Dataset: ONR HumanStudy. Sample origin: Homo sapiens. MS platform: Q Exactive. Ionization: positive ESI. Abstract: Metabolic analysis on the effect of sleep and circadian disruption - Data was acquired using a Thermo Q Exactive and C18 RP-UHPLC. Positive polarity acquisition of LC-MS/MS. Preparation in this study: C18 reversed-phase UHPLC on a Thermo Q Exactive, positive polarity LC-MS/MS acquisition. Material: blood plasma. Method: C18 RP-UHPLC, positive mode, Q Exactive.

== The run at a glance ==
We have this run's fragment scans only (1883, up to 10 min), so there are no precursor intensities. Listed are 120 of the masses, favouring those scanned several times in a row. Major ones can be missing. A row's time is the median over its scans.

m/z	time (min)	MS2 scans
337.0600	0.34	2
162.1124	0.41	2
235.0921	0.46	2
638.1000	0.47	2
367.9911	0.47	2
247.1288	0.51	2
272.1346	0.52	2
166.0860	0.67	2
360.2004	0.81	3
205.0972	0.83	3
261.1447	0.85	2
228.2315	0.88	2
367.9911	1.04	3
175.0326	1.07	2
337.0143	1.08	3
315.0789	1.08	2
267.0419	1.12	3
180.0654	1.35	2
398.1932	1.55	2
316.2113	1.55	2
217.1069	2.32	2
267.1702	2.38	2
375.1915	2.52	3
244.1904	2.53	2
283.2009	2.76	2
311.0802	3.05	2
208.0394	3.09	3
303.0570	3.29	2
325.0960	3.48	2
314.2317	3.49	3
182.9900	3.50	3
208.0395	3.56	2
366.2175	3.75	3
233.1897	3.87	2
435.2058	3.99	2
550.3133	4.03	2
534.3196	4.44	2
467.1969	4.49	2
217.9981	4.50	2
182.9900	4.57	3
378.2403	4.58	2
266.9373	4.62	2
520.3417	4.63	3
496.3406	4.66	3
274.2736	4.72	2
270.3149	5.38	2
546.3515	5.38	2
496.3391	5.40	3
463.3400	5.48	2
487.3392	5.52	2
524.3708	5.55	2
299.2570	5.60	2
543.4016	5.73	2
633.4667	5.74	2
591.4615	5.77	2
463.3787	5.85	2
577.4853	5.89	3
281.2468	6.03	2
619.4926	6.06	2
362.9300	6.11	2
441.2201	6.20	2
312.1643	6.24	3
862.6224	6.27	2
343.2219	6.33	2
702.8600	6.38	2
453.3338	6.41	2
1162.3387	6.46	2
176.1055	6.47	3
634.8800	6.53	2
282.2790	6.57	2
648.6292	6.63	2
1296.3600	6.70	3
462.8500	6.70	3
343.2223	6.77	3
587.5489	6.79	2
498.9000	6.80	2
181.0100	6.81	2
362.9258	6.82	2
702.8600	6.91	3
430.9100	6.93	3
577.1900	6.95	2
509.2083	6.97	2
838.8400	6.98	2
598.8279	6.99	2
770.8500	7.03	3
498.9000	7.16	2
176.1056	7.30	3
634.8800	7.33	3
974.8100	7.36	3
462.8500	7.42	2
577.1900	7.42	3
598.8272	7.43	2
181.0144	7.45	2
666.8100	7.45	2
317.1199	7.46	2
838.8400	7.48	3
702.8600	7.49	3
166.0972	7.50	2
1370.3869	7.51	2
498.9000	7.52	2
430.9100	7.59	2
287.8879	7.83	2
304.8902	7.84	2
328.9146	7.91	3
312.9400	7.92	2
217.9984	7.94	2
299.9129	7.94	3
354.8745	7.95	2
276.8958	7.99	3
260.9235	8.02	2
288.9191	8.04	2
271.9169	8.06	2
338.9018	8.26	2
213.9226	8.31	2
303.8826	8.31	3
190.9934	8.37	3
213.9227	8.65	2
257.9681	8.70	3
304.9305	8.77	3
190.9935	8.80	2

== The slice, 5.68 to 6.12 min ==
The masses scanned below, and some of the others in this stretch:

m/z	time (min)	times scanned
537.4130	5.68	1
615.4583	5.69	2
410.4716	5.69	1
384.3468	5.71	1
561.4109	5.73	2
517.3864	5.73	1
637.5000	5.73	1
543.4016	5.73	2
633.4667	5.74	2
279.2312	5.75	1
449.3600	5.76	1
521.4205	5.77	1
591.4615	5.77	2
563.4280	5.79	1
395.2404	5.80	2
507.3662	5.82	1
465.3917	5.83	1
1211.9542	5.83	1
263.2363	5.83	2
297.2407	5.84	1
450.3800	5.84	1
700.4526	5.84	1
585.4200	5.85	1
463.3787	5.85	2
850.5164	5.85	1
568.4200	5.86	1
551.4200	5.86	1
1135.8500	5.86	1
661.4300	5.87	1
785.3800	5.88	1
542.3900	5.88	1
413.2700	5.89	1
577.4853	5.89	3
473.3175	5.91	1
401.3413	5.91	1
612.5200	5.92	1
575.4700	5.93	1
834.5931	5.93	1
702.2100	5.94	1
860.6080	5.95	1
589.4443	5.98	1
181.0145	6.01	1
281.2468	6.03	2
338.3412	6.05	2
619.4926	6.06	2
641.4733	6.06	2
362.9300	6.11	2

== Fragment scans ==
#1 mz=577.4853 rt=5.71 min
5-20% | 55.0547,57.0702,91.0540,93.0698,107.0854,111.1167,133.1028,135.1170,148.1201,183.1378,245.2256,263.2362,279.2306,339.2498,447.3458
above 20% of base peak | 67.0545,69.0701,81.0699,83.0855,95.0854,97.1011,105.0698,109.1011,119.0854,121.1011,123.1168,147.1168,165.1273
Ion formula probably C36H65O5+. A better scan would help confirm this.
Peak formulas, by exact mass: 55.0547 C4H7+; 57.0702 C4H9+; 67.0545 C5H7+; 69.0701 C5H9+; 81.0699 C6H9+; 83.0855 C6H11+; 91.0540 C7H7+; 93.0698 C7H9+; 95.0854 C7H11+; 97.1011 C7H13+; 105.0698 C8H9+; 107.0854 C8H11+; 109.1011 C8H13+; 111.1167 C8H15+; 119.0854 C9H11+; 121.1011 C9H13+; 123.1168 C9H15+; 135.1170 C10H15+; 147.1168 C11H15+; 165.1273 C11H17O+; 183.1378 C11H19O2+; 245.2256 C18H29+; 263.2362 C18H31O+; 279.2306 C18H31O2+; 447.3458 C28H47O4+

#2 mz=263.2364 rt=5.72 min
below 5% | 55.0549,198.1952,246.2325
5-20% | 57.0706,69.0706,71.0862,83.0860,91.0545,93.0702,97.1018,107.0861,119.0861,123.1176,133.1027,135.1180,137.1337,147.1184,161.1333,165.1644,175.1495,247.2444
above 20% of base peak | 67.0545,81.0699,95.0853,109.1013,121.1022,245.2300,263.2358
Composition C18H31O+; not identified further. Class: Fatty Acyls.
Peak formulas, by exact mass: 55.0549 C4H7+; 57.0706 C4H9+; 67.0545 C5H7+; 69.0706 C5H9+; 71.0862 C5H11+; 81.0699 C6H9+; 83.0860 C6H11+; 91.0545 C7H7+; 93.0702 C7H9+; 95.0853 C7H11+; 97.1018 C7H13+; 107.0861 C8H11+; 109.1013 C8H13+; 119.0861 C9H11+; 123.1176 C9H15+; 161.1333 C12H17+; 165.1644 C12H21+ (C6H10O lost); 263.2358 C18H31O+ precursor

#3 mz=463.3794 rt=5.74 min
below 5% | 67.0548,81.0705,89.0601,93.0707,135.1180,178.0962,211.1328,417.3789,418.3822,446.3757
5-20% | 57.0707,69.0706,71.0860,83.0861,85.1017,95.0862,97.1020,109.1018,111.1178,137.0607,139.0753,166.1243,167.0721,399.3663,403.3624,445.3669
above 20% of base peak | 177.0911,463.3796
Composition C29H51O4+; not identified further.
Peak formulas, by exact mass: 57.0707 C4H9+; 67.0548 C5H7+; 69.0706 C5H9+; 71.0860 C5H11+; 81.0705 C6H9+; 83.0861 C6H11+; 85.1017 C6H13+; 93.0707 C7H9+; 95.0862 C7H11+; 97.1020 C7H13+; 109.1018 C8H13+; 139.0753 C8H11O2+; 177.0911 C11H13O2+; 211.1328 C12H19O3+; 445.3669 C29H49O3+ (H2O lost); 446.3757 C29H50O3+•; 463.3796 C29H51O4+ precursor

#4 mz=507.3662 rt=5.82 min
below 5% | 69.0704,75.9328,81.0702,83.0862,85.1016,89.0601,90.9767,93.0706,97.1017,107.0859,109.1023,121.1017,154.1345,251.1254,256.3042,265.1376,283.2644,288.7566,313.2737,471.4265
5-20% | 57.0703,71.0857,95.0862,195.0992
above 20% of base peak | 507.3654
Ion formula probably C28H52NaO6+.
Peak formulas, by exact mass: 57.0703 C4H9+; 69.0704 C5H9+; 71.0857 C5H11+; 81.0702 C6H9+; 83.0862 C6H11+; 85.1016 C6H13+; 93.0706 C7H9+; 95.0862 C7H11+; 97.1017 C7H13+; 107.0859 C8H11+; 121.1017 C9H13+; 195.0992 C9H16NaO3+; 251.1254 C12H20NaO4+; 283.2644 C18H35O2+; 313.2737 C19H37O3+; 507.3654 C28H52NaO6+ precursor

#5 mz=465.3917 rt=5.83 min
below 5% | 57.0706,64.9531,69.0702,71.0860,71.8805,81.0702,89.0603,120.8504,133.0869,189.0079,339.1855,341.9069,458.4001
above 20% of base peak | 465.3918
Composition C27H54NaO4+; not identified further. Another ion of the same compound would help confirm this.

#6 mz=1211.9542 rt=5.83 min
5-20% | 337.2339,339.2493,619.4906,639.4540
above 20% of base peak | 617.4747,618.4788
Ion formula probably C72H132NaO12+. Another ion of the same compound would help confirm this. Much of the strong signal is not assigned to this ion.

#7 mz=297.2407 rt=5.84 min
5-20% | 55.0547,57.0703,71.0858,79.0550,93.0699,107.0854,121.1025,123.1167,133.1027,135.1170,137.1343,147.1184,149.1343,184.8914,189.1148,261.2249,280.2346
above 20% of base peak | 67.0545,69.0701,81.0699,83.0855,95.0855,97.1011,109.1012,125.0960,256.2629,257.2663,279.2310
Composition C18H33O3+; not identified further.
Peak formulas, by exact mass: 55.0547 C4H7+; 57.0703 C4H9+; 67.0545 C5H7+; 69.0701 C5H9+; 71.0858 C5H11+; 79.0550 C6H7+; 81.0699 C6H9+; 83.0855 C6H11+; 93.0699 C7H9+; 95.0855 C7H11+; 97.1011 C7H13+; 107.0854 C8H11+; 109.1012 C8H13+; 123.1167 C9H15+; 125.0960 C8H13O+; 135.1170 C10H15+; 279.2310 C18H31O2+ (H2O lost)

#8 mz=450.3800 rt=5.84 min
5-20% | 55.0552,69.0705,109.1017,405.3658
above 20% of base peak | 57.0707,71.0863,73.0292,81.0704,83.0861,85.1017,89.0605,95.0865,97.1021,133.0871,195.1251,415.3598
Composition C24H52NO6+; not identified further. Class: Carboxylic acids and derivatives.
Peak formulas, by exact mass: 55.0552 C4H7+; 57.0707 C4H9+; 69.0705 C5H9+; 71.0863 C5H11+; 73.0292 C3H5O2+; 81.0704 C6H9+; 83.0861 C6H11+; 85.1017 C6H13+; 95.0865 C7H11+; 97.1021 C7H13+; 109.1017 C8H13+; 195.1251 C11H17NO2+•

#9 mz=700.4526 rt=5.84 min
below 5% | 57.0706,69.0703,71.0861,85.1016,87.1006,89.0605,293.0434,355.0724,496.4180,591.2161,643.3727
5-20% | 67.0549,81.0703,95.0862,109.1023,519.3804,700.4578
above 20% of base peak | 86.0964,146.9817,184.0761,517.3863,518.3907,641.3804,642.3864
Tentatively the lipid PC 27:1;O (C35H68NO9P, [M+Na]+).
Peak formulas, by exact mass: 57.0706 C4H9+; 67.0549 C5H7+; 71.0861 C5H11+; 81.0703 C6H9+; 86.0964 C5H12N+; 95.0862 C7H11+; 146.9817 C2H5NaO4P+; 184.0761 C12H10NO+; 641.3804 C32H59NaO9P+ (C3H9N lost); 700.4578 C35H68NNaO9P+ precursor

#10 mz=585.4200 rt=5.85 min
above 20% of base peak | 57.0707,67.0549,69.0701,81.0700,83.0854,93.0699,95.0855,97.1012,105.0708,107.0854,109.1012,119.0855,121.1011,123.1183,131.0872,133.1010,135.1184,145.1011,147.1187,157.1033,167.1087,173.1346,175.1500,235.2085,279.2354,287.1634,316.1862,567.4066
Small ions: 145.1011 C11H13+, 133.1010 C10H13+, 121.1011 C9H13+, 119.0855 C9H11+, 109.1012 C8H13+, 107.0854 C8H11+, 105.0708 C8H9+, 97.1012 C7H13+, 95.0855 C7H11+, 93.0699 C7H9+, 83.0854 C6H11+, 81.0700 C6H9+, 69.0701 C5H9+, 67.0549 C5H7+, 57.0707 C4H9+. No confident formula. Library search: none.

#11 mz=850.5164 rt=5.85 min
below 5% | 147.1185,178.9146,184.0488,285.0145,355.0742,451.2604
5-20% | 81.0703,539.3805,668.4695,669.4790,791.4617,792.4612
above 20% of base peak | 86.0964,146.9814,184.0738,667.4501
Ion formula probably C44H78NNaO11P+.
Peak formulas, by exact mass: 81.0703 C6H9+; 86.0964 C5H12N+; 146.9814 C2H5NaO4P+
Ranked candidates for C44H78NO11P [M+Na]+: 0.17 CCCCCC=CCC1C(=CC2OC2CCCC(=O)OC(COC(=O)CCCCCCCCCCCCCCC)COP(=O)([O-])OCC[N+](C)(C)C)C(=O)CC1O; 0.06 CCCCCCC=CCCCCCCCC(=O)OCC(COP(=O)([O-])OCC[N+](C)(C)C)OC(=O)CCCC=CCC1C(O)CC(=O)C1C=CC(O)CCCCC; 0.05 CCCCCCCCCCCCCCCC(=O)OCC(COP(=O)([O-])OCC[N+](C)(C)C)OC(=O)CCCC=CCC1OC1C=C1C(=O)CC(O)C1CCCCC; 0.04 CCCCCCC=CCCCCCCCC(=O)OC(COC(=O)CCCC=CCC1C(O)CC(=O)C1C=CC(O)CCCCC)COP(=O)([O-])OCC[N+](C)(C)C; 0.68 other

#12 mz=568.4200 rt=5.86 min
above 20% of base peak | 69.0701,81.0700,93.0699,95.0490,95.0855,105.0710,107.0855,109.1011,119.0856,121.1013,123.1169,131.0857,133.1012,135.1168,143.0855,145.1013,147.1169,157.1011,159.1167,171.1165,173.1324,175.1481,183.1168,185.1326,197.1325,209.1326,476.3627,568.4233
Ion formula probably C30H59NNaO7+. Another ion of the same compound would help confirm this.
Peak formulas, by exact mass: 69.0701 C5H9+; 81.0700 C6H9+; 93.0699 C7H9+; 95.0490 C6H7O+; 95.0855 C7H11+; 107.0855 C8H11+; 109.1011 C8H13+; 119.0856 C9H11+; 121.1013 C9H13+; 123.1169 C9H15+; 131.0857 C10H11+; 133.1012 C10H13+; 135.1168 C10H15+; 143.0855 C11H11+; 145.1013 C11H13+; 147.1169 C11H15+; 157.1011 C12H13+; 159.1167 C12H15+; 171.1165 C13H15+; 173.1324 C13H17+; 175.1481 C13H19+; 183.1168 C14H15+; 185.1326 C14H17+; 197.1325 C15H17+; 209.1326 C16H17+; 568.4233 C30H59NNaO7+ precursor

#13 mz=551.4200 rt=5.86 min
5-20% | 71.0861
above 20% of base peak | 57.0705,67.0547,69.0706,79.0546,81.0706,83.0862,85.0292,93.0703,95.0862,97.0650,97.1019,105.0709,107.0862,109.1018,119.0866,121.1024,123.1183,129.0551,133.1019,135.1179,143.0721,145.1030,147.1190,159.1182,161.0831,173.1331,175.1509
Small ions: 173.1331 C13H17+, 133.1019 C10H13+, 129.0551 C6H9O3+, 109.1018 C8H13+, 107.0862 C8H11+, 97.1019 C7H13+, 97.0650 C6H9O+, 95.0862 C7H11+, 93.0703 C7H9+, 85.0292 C4H5O2+, 83.0862 C6H11+, 81.0706 C6H9+, 79.0546 C6H7+, 71.0861 C5H11+, 69.0706 C5H9+, 67.0547 C5H7+, 57.0705 C4H9+. No confident formula. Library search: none.

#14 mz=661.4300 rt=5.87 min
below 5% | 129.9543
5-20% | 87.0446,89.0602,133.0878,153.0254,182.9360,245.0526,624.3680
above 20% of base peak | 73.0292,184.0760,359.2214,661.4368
Small ions: 89.0602 C4H9O2+, 87.0446 C4H7O2+, 73.0292 C3H5O2+. Possible markers: 89.0602 (polyethylene glycol unit). No confident formula. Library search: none.

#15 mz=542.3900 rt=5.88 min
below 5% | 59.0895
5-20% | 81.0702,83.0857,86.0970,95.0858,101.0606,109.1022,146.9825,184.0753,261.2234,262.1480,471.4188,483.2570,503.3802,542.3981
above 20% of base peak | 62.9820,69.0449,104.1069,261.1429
Small ions: 104.1069 C5H14NO+, 101.0606 C5H9O2+, 95.0858 C7H11+, 86.0970 C5H12N+, 83.0857 C6H11+, 81.0702 C6H9+, 69.0449 C3H5N2+. Possible markers: 104.1069 (choline). No confident formula. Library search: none.

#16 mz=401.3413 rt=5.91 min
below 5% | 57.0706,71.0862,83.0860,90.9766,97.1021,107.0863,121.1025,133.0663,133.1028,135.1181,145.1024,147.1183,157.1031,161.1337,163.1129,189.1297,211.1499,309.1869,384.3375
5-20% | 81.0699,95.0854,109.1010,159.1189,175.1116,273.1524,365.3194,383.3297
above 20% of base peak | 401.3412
Composition C27H45O2+; not identified further. Class: Steroids and steroid derivatives.
Peak formulas, by exact mass: 57.0706 C4H9+; 71.0862 C5H11+; 81.0699 C6H9+; 83.0860 C6H11+; 95.0854 C7H11+; 97.1021 C7H13+; 107.0863 C8H11+; 109.1010 C8H13+; 175.1116 C12H15O+; 365.3194 C27H41+ (2 H2O lost); 383.3297 C27H43O+ (H2O lost); 384.3375 C27H44O+•; 401.3412 C27H45O2+ precursor

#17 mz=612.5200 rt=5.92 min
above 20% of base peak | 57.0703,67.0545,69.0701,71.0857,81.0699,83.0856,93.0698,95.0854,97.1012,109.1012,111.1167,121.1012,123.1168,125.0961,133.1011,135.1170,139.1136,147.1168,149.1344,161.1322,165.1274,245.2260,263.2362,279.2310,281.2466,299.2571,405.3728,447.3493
Likely the lipid FA 36:3;O4 (C36H66O6, [M+NH4]+).
Peak formulas, by exact mass: 57.0703 C4H9+; 67.0545 C5H7+; 69.0701 C5H9+; 71.0857 C5H11+; 81.0699 C6H9+; 83.0856 C6H11+; 93.0698 C7H9+; 95.0854 C7H11+; 97.1012 C7H13+; 109.1012 C8H13+; 111.1167 C8H15+; 121.1012 C9H13+; 123.1168 C9H15+; 125.0961 C8H13O+; 133.1011 C10H13+; 135.1170 C10H15+; 147.1168 C11H15+; 161.1322 C12H17+; 165.1274 C11H17O+; 245.2260 C18H29+; 263.2362 C18H31O+; 279.2310 C18H31O2+; 281.2466 C18H33O2+; 299.2571 C18H35O3+; 405.3728 C27H49O2+

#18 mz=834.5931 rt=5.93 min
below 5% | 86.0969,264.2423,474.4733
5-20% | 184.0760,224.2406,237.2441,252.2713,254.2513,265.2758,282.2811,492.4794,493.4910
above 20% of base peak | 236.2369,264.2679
Ion C44H84NO13+, likely [M+H]+ of C44H83NO13; structure open. Class: Sphingolipids.
Peak formulas, by exact mass: 184.0760 C12H10NO+; 236.2369 C16H30N+; 264.2679 C18H34N+; 492.4794 C32H62NO2+

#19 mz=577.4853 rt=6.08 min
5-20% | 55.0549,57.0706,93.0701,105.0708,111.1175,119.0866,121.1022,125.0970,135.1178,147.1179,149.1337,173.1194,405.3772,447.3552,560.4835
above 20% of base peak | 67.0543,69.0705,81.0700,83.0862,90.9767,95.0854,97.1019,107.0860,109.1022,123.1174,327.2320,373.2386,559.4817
Elutes with scan 17, and together they fit one molecule, C36H66O6, as [M+NH4]+ there and [M+H-H2O]+ here. That would make the ion C36H65O5+.
Peak formulas, by exact mass: 55.0549 C4H7+; 57.0706 C4H9+; 67.0543 C5H7+; 69.0705 C5H9+; 81.0700 C6H9+; 83.0862 C6H11+; 93.0701 C7H9+; 95.0854 C7H11+; 97.1019 C7H13+; 105.0708 C8H9+; 107.0860 C8H11+; 111.1175 C8H15+; 123.1174 C9H15+; 125.0970 C8H13O+

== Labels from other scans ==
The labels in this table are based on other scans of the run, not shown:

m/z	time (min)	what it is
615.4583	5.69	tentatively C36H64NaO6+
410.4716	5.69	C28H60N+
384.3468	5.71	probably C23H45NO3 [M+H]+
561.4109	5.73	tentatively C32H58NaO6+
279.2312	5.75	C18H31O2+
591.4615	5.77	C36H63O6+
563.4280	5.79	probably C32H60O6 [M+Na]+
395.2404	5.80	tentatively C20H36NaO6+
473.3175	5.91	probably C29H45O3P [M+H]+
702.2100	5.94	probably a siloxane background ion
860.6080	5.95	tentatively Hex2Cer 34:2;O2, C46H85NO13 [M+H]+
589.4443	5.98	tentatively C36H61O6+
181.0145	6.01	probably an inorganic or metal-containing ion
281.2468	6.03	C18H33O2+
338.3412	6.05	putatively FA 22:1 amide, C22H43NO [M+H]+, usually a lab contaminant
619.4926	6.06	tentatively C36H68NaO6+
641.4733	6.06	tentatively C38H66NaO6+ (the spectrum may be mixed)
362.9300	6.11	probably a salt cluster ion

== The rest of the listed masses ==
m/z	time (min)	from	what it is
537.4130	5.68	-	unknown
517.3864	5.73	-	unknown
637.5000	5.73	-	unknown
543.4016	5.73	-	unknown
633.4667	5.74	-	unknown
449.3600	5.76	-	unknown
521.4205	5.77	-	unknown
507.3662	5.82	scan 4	tentatively C28H52NaO6+
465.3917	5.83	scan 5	probably C27H54NaO4+
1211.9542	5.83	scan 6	tentatively C72H132NaO12+ (the spectrum may be mixed)
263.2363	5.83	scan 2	C18H31O+
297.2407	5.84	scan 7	C18H33O3+
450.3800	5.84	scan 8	C24H52NO6+
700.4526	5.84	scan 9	tentatively PC 27:1;O, C35H68NO9P [M+Na]+
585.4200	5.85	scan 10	unknown
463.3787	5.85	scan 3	C29H51O4+
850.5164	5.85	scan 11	tentatively C44H78NNaO11P+
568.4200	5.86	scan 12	tentatively C30H59NNaO7+
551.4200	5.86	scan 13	unknown
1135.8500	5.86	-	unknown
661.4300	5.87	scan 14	unknown
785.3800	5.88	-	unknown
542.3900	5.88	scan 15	unknown
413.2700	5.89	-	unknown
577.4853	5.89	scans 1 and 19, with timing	probably [M+H-H2O]+ of the molecule that gives 612.5200 (likely FA 36:3;O4)
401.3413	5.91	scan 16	C27H45O2+
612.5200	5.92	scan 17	likely FA 36:3;O4, C36H66O6 [M+NH4]+
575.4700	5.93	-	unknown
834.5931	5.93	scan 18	probably C44H83NO13 [M+H]+

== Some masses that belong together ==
- At 5.92 min, 2 masses probably come from one molecule, likely FA 36:3;O4 (C36H66O6): 612.5200 [M+NH4]+ and 577.4853 [M+H-H2O]+.